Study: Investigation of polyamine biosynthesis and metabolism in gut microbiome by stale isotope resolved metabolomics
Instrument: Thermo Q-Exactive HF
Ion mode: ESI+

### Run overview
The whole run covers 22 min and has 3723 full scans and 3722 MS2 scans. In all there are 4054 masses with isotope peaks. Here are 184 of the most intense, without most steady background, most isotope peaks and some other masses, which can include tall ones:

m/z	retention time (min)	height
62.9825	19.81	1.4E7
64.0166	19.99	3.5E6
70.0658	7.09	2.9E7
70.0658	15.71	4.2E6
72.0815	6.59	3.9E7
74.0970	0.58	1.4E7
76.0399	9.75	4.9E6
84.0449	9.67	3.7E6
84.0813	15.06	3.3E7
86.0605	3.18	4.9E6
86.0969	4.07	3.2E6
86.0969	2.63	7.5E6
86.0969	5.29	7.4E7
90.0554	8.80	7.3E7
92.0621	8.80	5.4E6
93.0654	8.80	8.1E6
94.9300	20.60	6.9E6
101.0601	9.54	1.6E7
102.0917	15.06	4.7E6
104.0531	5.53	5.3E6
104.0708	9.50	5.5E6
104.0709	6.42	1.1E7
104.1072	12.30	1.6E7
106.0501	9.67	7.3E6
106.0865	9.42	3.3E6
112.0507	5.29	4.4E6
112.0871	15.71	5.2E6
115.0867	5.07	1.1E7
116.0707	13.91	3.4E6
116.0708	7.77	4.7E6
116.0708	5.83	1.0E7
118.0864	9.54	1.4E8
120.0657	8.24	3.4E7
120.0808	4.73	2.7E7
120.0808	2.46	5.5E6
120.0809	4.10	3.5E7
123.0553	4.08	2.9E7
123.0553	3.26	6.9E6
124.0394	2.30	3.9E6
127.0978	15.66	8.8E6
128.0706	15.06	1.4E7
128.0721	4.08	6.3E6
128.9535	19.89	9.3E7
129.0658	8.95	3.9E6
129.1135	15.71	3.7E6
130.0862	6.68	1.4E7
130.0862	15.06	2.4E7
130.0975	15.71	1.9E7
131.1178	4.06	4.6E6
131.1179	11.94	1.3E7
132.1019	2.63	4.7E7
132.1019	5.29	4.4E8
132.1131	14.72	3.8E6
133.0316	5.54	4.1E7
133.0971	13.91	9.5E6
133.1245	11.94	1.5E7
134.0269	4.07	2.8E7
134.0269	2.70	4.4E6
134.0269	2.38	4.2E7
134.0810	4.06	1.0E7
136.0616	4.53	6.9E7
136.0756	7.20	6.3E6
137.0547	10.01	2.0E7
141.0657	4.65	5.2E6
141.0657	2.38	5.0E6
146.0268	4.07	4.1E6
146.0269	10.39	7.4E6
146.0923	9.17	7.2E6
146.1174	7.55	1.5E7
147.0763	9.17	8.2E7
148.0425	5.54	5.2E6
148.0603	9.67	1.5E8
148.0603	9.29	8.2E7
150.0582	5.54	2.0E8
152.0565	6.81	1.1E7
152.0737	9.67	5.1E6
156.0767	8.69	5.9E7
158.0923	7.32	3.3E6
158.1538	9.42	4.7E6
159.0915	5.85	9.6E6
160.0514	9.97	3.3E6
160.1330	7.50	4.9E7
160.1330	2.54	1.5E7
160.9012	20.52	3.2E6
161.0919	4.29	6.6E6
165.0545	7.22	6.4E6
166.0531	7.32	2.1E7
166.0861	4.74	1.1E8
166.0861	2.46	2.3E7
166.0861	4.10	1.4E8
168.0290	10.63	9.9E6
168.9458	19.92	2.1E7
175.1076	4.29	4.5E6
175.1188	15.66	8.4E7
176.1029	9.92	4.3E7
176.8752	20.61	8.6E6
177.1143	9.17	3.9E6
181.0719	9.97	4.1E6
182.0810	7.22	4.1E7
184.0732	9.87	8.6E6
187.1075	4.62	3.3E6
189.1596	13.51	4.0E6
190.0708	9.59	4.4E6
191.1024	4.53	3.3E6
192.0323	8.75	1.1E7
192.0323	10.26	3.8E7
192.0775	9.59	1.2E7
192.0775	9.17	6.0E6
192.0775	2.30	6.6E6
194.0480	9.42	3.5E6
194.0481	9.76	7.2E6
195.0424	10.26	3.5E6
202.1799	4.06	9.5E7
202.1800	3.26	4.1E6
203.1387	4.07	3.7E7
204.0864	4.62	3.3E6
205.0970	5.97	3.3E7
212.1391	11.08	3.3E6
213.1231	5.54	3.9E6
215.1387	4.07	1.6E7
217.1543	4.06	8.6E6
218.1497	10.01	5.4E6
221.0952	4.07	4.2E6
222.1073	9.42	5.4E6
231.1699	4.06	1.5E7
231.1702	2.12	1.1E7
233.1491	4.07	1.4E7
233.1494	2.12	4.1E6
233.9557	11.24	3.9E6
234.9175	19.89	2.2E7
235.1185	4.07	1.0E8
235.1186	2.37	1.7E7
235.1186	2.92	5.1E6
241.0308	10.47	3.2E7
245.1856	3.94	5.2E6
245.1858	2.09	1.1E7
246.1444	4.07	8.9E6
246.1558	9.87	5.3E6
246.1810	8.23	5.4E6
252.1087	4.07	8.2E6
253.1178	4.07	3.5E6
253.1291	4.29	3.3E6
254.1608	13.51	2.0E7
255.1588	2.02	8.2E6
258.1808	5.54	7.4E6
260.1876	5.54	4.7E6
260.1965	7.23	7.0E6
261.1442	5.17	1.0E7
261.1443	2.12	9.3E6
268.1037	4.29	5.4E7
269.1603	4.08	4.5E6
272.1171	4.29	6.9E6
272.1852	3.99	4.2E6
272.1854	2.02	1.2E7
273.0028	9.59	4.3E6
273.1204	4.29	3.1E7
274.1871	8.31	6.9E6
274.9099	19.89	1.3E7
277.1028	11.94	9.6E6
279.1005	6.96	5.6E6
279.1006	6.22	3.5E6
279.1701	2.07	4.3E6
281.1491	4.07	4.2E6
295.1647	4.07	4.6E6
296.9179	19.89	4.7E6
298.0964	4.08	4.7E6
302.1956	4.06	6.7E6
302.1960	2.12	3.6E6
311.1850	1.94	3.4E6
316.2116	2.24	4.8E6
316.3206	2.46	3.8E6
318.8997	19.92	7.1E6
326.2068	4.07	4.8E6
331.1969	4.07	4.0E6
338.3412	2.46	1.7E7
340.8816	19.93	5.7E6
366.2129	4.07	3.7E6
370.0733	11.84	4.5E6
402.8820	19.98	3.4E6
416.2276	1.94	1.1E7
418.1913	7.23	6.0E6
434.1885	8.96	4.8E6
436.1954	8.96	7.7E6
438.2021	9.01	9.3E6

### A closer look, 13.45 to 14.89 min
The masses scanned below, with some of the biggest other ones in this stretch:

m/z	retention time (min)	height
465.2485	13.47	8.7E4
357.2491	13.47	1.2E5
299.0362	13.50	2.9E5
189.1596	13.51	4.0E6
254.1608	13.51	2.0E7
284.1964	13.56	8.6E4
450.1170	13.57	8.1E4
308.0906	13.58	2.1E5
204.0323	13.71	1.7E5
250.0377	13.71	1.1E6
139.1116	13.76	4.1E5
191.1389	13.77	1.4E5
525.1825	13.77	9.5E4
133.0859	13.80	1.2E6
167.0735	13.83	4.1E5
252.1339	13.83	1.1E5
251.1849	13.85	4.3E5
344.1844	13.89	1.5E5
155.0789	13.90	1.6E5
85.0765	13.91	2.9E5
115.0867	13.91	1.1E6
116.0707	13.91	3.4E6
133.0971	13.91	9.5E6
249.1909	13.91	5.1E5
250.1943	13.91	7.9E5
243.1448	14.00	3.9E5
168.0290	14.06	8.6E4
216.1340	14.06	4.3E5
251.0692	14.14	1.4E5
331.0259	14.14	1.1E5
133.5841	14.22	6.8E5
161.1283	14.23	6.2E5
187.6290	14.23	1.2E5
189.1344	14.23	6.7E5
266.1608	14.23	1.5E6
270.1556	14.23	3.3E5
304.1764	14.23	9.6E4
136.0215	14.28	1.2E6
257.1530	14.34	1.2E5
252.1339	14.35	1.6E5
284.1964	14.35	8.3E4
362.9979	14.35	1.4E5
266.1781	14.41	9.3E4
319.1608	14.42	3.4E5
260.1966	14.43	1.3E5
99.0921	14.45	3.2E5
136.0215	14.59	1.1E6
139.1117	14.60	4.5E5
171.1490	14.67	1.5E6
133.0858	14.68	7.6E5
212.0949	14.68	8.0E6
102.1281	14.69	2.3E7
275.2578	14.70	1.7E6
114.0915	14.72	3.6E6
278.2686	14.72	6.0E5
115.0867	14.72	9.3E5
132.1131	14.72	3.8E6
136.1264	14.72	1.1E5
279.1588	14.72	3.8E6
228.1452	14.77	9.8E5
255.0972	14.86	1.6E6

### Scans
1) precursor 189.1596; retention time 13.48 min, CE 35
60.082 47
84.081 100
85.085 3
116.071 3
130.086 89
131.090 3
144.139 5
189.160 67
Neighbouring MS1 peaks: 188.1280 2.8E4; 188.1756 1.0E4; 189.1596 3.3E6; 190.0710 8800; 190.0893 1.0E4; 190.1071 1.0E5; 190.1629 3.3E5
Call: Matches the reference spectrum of Nepsilon,nepsilon,nepsilon-trimethyllysine. Formula C9H20N2O2, ion [M+H]+, structure C[N+](C)(C)CCCCC(N)C(=O)[O-].
Peak formulas, by exact mass:
m/z 189.160 precursor
m/z 144.139 C8H18NO+ (loss of CH3NO)
m/z 130.086 C6H12NO2+ (loss of C3H9N)
m/z 84.081 C5H10N+ (loss of C4H11NO2)
m/z 60.082 C3H10N+ protonated trimethylamine

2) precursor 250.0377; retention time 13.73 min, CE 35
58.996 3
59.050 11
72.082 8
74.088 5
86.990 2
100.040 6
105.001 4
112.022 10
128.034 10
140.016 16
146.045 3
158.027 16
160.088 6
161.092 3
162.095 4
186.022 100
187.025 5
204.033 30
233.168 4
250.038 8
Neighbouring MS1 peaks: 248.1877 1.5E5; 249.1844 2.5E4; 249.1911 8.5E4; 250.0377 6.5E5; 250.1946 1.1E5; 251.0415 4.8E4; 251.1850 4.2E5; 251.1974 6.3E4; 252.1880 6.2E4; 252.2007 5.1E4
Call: Ion C8H12NO6S+, likely [M+H]+ of C8H11NO6S; structure open. Class: Carboxylic acids and derivatives.
Peak formulas, by exact mass:
m/z 250.038 precursor
m/z 204.033 C7H10NO4S+ (loss of CH2O2)
m/z 186.022 C7H8NO3S+ (loss of CH2O2 + H2O)
m/z 158.027 C6H8NO2S+ (loss of C2H4O4)
m/z 140.016 C6H6NOS+ (loss of C2H6O5)
m/z 128.034 C5H6NO3+ (loss of C3H6O3S)
m/z 112.022 C5H6NS+ (loss of C3H6O6)
m/z 100.040 C4H6NO2+ (loss of C4H6O4S)
m/z 72.082 C4H10N+ (loss of C4H2O6S)
m/z 59.050 C3H7O+ (loss of C5H5NO5S)
Candidates for C8H11NO6S [M+H]+, with the chance of each:
2-(2-carboxyethyl)-1,3-thiazolidine-2,4-dicarboxylic acid, O=C(O)CCC1(C(=O)O)NC(C(=O)O)CS1 (37%)
none of these (63%)

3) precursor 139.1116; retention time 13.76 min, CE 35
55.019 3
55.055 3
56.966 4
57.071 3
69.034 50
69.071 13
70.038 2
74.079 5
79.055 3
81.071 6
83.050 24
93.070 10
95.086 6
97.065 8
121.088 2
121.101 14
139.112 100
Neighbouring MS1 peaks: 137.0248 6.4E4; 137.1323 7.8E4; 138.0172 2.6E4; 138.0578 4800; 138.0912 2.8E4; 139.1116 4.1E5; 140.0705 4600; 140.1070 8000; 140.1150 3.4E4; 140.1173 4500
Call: Tentatively Isophorone, CC1=CC(=O)CC(C)(C)C1 (C9H14O, [M+H]+). Class: Organooxygen compounds.
Peak formulas, by exact mass:
m/z 139.112 precursor
m/z 121.101 C9H13+ (loss of H2O)
m/z 97.065 C6H9O+ (loss of C3H6)
m/z 95.086 C7H11+ (loss of C2H4O)
m/z 93.070 C7H9+ (loss of C2H6O)
m/z 83.050 C5H7O+ (loss of C4H8)
m/z 81.071 C6H9+ (loss of C3H6O)
m/z 79.055 C6H7+ (loss of C3H8O)
m/z 69.071 C5H9+ (loss of C4H6O)
m/z 69.034 C4H5O+ (loss of C5H10)
m/z 57.071 C4H9+ (loss of C5H6O)
m/z 55.055 C4H7+ (loss of C5H8O)
m/z 55.019 C3H3O+ (loss of C6H12)
Candidates for C9H14O [M+H]+, with the chance of each:
Isophorone, CC1=CC(=O)CC(C)(C)C1 (50%)
4-ethyl-3,4-dimethylcyclopent-2-en-1-one, CCC1(C)CC(=O)C=C1C (8%)
2-ethylidene-4,4-dimethylcyclopentan-1-one, CC=C1CC(C)(C)CC1=O (5%)
5-ethyl-3-methylcyclohex-2-en-1-one, CCC1CC(=O)C=C(C)C1 (4%)
3,6-dimethylcyclohept-2-en-1-one, CC1=CC(=O)CC(C)CC1 (4%)
none of these (29%)

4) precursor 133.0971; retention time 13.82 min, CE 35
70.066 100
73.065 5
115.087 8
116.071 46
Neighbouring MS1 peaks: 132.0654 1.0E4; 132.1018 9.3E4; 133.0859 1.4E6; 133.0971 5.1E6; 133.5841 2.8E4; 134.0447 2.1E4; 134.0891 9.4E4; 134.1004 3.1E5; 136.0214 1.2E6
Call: [M+H]+ of C5H12N2O2, probably Ornithine, NCCCC(N)C(=O)O. Class: Carboxylic acids and derivatives.
Peak formulas, by exact mass:
m/z 116.071 C5H10NO2+ (loss of NH3)
m/z 115.087 C5H11N2O+ (loss of H2O)
m/z 73.065 C4H9O+ (loss of CH4N2O)
m/z 70.066 C4H8N+ (loss of CH5NO2)
Candidates for C5H12N2O2 [M+H]+, with the chance of each:
Ornithine, NCCCC(N)C(=O)O (83%)
none of these (17%)

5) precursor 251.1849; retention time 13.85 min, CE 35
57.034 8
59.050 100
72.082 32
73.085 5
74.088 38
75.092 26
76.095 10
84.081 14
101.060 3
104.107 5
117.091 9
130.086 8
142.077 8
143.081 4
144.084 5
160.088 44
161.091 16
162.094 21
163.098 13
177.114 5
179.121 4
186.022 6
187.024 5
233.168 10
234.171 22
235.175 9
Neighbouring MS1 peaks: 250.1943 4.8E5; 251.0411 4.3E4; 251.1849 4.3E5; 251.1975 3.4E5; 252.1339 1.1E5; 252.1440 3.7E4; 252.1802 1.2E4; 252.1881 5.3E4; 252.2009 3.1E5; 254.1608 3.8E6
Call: By mass alone: 163.098 C8H11N4+, 117.091 C6H13O2+, 84.081 C5H10N+, 75.092 C3H11N2+. No formula scored well. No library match.

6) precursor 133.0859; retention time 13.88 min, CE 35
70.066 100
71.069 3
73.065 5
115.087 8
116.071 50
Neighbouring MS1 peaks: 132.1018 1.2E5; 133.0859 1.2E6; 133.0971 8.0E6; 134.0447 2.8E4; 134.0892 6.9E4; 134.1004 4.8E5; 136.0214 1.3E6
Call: By mass alone: 73.065 C4H9O+. No formula scored well. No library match. The spectrum may be mixed.

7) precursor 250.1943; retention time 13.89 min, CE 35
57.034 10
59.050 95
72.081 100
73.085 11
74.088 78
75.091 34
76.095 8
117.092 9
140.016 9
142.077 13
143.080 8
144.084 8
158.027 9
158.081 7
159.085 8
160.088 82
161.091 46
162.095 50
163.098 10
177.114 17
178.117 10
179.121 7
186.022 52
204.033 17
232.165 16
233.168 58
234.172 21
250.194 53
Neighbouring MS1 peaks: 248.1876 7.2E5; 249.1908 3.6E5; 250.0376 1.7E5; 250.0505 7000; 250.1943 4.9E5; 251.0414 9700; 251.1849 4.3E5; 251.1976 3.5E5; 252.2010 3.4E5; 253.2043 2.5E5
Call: Mass differences fit NH3 to 233.168. No formula scored well. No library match.

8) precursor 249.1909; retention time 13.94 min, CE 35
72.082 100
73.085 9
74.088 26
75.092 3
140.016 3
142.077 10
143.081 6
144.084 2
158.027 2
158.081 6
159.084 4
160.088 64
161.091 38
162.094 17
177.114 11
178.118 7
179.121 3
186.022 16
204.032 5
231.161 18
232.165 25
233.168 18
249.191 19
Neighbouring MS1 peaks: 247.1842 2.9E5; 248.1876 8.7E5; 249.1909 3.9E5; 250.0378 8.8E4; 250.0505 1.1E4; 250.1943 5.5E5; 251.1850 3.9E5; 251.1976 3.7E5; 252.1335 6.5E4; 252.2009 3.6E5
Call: Mass differences fit NH3 to 232.165. No formula scored well. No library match.

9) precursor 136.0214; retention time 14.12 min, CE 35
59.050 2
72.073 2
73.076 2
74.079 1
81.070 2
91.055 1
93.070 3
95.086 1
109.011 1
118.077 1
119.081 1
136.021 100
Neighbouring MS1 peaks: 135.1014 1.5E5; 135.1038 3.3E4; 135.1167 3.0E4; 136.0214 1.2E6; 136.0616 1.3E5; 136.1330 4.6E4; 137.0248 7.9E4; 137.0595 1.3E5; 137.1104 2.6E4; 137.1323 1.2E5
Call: Ion formula probably C7H6NS+. The call may need more than this one scan.

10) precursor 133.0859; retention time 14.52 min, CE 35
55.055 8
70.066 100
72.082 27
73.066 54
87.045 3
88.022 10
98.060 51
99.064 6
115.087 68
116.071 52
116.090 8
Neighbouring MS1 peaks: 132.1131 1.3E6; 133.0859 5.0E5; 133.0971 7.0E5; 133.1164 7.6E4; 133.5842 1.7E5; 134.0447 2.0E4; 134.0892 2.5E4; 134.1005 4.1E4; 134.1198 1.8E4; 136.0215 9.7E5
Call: Mass differences fit C2H4O2 to 73.066. No formula scored well. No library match. The spectrum may be mixed.

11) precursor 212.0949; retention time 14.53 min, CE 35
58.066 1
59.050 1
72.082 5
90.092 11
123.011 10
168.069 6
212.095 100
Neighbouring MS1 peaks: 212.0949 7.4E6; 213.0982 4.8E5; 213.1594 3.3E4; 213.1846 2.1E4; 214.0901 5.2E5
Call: Composition C7H18NO4S+; not identified further.
Peak formulas, by exact mass:
m/z 212.095 precursor
m/z 168.069 C5H14NO3S+ (loss of C2H4O)
m/z 123.011 C3H7O3S+ (loss of C4H11NO)
m/z 90.092 C4H12NO+ (loss of C3H6O3S)
m/z 72.082 C4H10N+ (loss of C3H8O4S)
m/z 59.050 C3H7O+ (loss of C4H11NO3S)
m/z 58.066 C3H8N+ (loss of C4H10O4S)

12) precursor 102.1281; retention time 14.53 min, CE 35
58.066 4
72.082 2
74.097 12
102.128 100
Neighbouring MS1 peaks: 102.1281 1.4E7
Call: [M+H]+ of C6H15N, probably Triethylamine, CCN(CC)CC. Class: Organonitrogen compounds.
Peak formulas, by exact mass:
m/z 102.128 precursor
m/z 74.097 C4H12N+ (loss of C2H4)
m/z 72.082 C4H10N+ (loss of C2H6)
m/z 58.066 C3H8N+ (loss of C3H8)
Candidates for C6H15N [M+H]+, with the chance of each:
Triethylamine, CCN(CC)CC (77%)
none of these (23%)

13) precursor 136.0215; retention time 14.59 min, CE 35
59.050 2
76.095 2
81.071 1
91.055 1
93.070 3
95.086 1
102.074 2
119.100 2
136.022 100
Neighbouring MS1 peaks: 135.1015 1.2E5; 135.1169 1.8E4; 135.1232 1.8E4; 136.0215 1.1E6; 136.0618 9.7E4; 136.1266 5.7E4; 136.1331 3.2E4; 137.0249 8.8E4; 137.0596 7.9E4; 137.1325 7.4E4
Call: No formula scored well. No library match.

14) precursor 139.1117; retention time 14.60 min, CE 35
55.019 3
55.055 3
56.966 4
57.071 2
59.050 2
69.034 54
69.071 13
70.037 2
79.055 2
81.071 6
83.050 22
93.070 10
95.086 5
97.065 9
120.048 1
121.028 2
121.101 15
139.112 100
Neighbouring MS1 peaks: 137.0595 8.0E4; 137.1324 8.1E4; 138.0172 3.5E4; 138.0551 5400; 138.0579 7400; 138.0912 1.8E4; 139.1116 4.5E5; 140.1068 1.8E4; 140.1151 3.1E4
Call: Tentatively Isophorone, CC1=CC(=O)CC(C)(C)C1 (C9H14O, [M+H]+). Class: Organooxygen compounds.
Peak formulas, by exact mass:
m/z 139.112 precursor
m/z 121.101 C9H13+ (loss of H2O)
m/z 97.065 C6H9O+ (loss of C3H6)
m/z 95.086 C7H11+ (loss of C2H4O)
m/z 93.070 C7H9+ (loss of C2H6O)
m/z 83.050 C5H7O+ (loss of C4H8)
m/z 81.071 C6H9+ (loss of C3H6O)
m/z 79.055 C6H7+ (loss of C3H8O)
m/z 69.071 C5H9+ (loss of C4H6O)
m/z 69.034 C4H5O+ (loss of C5H10)
m/z 55.055 C4H7+ (loss of C5H8O)
m/z 55.019 C3H3O+ (loss of C6H12)
Candidates for C9H14O [M+H]+, with the chance of each:
Isophorone, CC1=CC(=O)CC(C)(C)C1 (51%)
4-ethyl-3,4-dimethylcyclopent-2-en-1-one, CCC1(C)CC(=O)C=C1C (8%)
2-ethylidene-4,4-dimethylcyclopentan-1-one, CC=C1CC(C)(C)CC1=O (5%)
5-ethyl-3-methylcyclohex-2-en-1-one, CCC1CC(=O)C=C(C)C1 (4%)
3,6-dimethylcyclohept-2-en-1-one, CC1=CC(=O)CC(C)CC1 (4%)
none of these (28%)

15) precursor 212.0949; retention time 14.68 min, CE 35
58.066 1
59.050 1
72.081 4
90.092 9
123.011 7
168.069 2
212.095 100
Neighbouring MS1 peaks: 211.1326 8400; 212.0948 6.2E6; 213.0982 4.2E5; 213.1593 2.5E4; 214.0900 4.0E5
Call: Composition C7H18NO4S+; not identified further.
Peak formulas, by exact mass:
m/z 212.095 precursor
m/z 168.069 C5H14NO3S+ (loss of C2H4O)
m/z 123.011 C3H7O3S+ (loss of C4H11NO)
m/z 90.092 C4H12NO+ (loss of C3H6O3S)
m/z 72.081 C4H10N+ (loss of C3H8O4S)
m/z 59.050 C3H7O+ (loss of C4H11NO3S)
m/z 58.066 C3H8N+ (loss of C4H10O4S)

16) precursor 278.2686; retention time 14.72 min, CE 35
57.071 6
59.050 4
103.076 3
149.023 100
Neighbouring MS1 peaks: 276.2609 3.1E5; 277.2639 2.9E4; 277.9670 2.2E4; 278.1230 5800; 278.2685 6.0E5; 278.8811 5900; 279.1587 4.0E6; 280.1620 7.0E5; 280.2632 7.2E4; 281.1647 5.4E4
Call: Composition C15H36NO3+; not identified further. This ion alone may not settle the call.

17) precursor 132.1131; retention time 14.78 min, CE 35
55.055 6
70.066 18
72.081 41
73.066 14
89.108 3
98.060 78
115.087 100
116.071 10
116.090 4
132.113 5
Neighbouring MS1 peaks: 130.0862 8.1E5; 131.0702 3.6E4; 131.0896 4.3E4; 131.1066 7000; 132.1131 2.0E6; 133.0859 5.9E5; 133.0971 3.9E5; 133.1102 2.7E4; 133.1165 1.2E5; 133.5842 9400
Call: Tentatively N-carbamoylputrescine, NCCCCNC(N)=O (C5H13N3O, [M+H]+). Class: Carboximidic acids and derivatives.
Peak formulas, by exact mass:
m/z 132.113 precursor
m/z 115.087 C5H11N2O+ (loss of NH3)
m/z 73.066 C4H9O+ (loss of CH5N3)
m/z 72.081 C4H10N+ (loss of CH4N2O)
m/z 70.066 C4H8N+ (loss of CH6N2O)
m/z 55.055 C4H7+ (loss of CH7N3O)
Candidates for C5H13N3O [M+H]+, with the chance of each:
N-carbamoylputrescine, NCCCCNC(N)=O (68%)
none of these (32%)

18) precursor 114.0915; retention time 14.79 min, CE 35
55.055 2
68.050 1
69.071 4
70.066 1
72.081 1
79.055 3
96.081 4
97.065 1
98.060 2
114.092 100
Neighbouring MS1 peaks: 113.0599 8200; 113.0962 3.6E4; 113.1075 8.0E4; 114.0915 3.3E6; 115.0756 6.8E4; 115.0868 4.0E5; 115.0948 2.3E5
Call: [M+H]+ of C6H11NO; probably Caprolactam, OC1=NCCCCC1 or a near isomer.
Peak formulas, by exact mass:
m/z 114.092 precursor
m/z 98.060 C5H8NO+ (loss of CH4)
m/z 97.065 C6H9O+ (loss of NH3)
m/z 96.081 C6H10N+ (loss of H2O)
m/z 79.055 C6H7+ (loss of H2O + NH3)
m/z 72.081 C4H10N+ (loss of C2H2O)
m/z 70.066 C4H8N+ (loss of C2H4O)
m/z 69.071 C5H9+ (loss of CH3NO)
m/z 68.050 C4H6N+ (loss of C2H6O)
m/z 55.055 C4H7+ (loss of C2H5NO)
Candidates for C6H11NO [M+H]+, with the chance of each:
Caprolactam, OC1=NCCCCC1 (35%)
Cyclohexanone oxime, ON=C1CCCCC1 (7%)
none of these (58%)

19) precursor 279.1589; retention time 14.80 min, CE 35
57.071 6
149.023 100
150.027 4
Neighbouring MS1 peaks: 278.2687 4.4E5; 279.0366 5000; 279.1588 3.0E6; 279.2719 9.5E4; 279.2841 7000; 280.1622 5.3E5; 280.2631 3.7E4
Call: Tentatively Dibutyl phthalate, CCCCOC(=O)c1ccccc1C(=O)OCCCC or a related isomer (C16H22O4, [M+H]+). Class: Benzene and substituted derivatives.
Peak formulas, by exact mass:
m/z 149.023 C8H5O3+ (loss of C8H18O)
m/z 57.071 C4H9+

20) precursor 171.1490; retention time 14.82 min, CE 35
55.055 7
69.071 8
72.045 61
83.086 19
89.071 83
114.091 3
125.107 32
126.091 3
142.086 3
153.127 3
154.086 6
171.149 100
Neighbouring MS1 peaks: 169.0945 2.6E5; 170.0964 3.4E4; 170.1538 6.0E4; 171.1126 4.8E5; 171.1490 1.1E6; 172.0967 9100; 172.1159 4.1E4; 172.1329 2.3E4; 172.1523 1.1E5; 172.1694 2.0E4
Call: Ion C9H19N2O+, likely [M+H]+ of C9H18N2O; structure open.
Peak formulas, by exact mass:
m/z 171.149 precursor
m/z 126.091 C7H12NO+ (loss of C2H7N)
m/z 125.107 C7H13N2+ (loss of C2H6O)
m/z 89.071 C3H9N2O+ (loss of C6H10)
m/z 83.086 C6H11+ (loss of C3H8N2O)
m/z 72.045 C3H6NO+ (loss of C6H13N)
m/z 69.071 C5H9+ (loss of C4H10N2O)
m/z 55.055 C4H7+ (loss of C5H12N2O)
Candidates for C9H18N2O [M+H]+, with the chance of each:
3-Cyclohexyl-1,1-dimethylurea, CN(C)C(=O)NC1CCCCC1 (27%)
none of these (73%)

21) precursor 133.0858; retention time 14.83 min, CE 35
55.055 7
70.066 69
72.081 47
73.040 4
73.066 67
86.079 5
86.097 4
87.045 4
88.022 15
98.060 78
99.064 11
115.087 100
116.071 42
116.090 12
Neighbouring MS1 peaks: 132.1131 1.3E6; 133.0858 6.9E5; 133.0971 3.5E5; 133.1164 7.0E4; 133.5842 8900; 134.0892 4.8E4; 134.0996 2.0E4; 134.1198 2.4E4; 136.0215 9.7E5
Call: Mass differences fit C2H4O2 to 73.066. By mass alone: 73.066 C4H9O+. No formula scored well. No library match.

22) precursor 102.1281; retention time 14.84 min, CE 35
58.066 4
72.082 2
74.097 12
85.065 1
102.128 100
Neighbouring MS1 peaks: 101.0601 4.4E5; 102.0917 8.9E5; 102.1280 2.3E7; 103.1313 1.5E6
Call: [M+H]+ of C6H15N, probably Triethylamine, CCN(CC)CC. Class: Organonitrogen compounds.
Peak formulas, by exact mass:
m/z 102.128 precursor
m/z 74.097 C4H12N+ (loss of C2H4)
m/z 72.082 C4H10N+ (loss of C2H6)
m/z 58.066 C3H8N+ (loss of C3H8)
Candidates for C6H15N [M+H]+, with the chance of each:
Triethylamine, CCN(CC)CC (77%)
none of these (23%)

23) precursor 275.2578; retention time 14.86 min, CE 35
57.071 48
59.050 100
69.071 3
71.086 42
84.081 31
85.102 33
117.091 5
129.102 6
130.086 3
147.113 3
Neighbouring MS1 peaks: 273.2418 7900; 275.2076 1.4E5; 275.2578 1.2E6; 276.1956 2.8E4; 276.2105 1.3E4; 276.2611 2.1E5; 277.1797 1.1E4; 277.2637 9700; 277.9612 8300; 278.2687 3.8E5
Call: By mass alone: 117.091 C6H13O2+, 85.102 C6H13+. No formula scored well. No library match.

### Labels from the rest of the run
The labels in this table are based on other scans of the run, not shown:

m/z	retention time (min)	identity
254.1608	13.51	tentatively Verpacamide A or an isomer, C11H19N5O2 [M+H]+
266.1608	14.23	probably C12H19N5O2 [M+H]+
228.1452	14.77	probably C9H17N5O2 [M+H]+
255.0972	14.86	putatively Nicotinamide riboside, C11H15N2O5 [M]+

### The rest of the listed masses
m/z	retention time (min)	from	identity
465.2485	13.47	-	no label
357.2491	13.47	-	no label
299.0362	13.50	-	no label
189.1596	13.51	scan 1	putatively Nepsilon,nepsilon,nepsilon-trimethyllysine, C9H20N2O2 [M+H]+
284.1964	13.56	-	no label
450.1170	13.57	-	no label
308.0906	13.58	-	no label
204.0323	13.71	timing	probably an in-source fragment of the molecule that gives 250.0377 (C8H11NO6S)
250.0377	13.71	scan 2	probably C8H11NO6S [M+H]+
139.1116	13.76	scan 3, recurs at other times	tentatively Isophorone, C9H14O [M+H]+ (perhaps background, or a peak's tail)
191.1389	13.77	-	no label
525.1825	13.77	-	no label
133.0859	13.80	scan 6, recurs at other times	no label (perhaps background, or a peak's tail)
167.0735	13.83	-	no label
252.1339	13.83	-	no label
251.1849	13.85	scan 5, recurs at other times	no label (perhaps background, or a peak's tail)
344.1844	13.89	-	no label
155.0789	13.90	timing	probably [M+Na]+ of the molecule that gives 133.0971 (likely Ornithine)
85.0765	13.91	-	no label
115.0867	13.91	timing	probably [M+H-H2O]+ of the molecule that gives 133.0971 (likely Ornithine)
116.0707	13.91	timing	probably [M+H-NH3]+ of the molecule that gives 133.0971 (likely Ornithine)
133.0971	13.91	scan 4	likely Ornithine, C5H12N2O2 [M+H]+
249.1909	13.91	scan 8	no label
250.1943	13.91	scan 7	no label
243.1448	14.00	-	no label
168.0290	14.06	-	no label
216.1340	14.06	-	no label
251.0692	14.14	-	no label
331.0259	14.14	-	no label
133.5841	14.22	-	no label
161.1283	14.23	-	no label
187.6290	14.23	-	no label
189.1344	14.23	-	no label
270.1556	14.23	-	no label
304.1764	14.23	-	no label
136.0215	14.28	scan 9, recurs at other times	tentatively C7H6NS+ (perhaps background, or a peak's tail)
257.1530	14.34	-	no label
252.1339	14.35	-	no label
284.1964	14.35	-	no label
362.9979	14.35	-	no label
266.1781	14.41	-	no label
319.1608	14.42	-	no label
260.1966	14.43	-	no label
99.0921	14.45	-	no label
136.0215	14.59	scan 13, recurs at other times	no label (perhaps background, or a peak's tail)
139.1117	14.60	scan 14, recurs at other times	tentatively Isophorone, C9H14O [M+H]+ (perhaps background, or a peak's tail)
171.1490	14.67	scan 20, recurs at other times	probably C9H18N2O [M+H]+ (perhaps background, or a peak's tail)
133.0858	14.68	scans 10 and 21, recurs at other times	no label (perhaps background, or a peak's tail)
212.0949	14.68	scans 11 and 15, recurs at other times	C7H18NO4S+ (perhaps background, or a peak's tail)
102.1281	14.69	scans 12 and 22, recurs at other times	likely Triethylamine, C6H15N [M+H]+, usually a lab contaminant (perhaps background, or a peak's tail)
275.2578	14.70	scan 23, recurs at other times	no label (perhaps background, or a peak's tail)
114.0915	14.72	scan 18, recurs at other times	likely Caprolactam or an isomer, C6H11NO [M+H]+, usually a lab contaminant (perhaps background, or a peak's tail)
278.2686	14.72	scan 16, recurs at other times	probably C15H36NO3+ (perhaps background, or a peak's tail)
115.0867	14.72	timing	probably [M+H-NH3]+ of the molecule that gives 132.1131 (tentatively N-carbamoylputrescine)
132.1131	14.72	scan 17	tentatively N-carbamoylputrescine, C5H13N3O [M+H]+
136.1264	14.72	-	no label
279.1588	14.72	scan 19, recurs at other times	tentatively Dibutyl phthalate or an isomer, C16H22O4 [M+H]+, usually a lab contaminant (perhaps background, or a peak's tail)

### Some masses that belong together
- At 13.71 min, 2 masses probably come from one molecule, C8H11NO6S: 250.0377 [M+H]+ and 204.0323 fragment.
- At 13.91 min, 4 masses probably come from one molecule, likely Ornithine (C5H12N2O2): 133.0971 [M+H]+, 155.0789 [M+Na]+, 115.0867 [M+H-H2O]+ and 116.0707 [M+H-NH3]+.
- At 14.72 min, 2 masses probably come from one molecule, tentatively N-carbamoylputrescine (C5H13N3O): 132.1131 [M+H]+ and 115.0867 [M+H-NH3]+.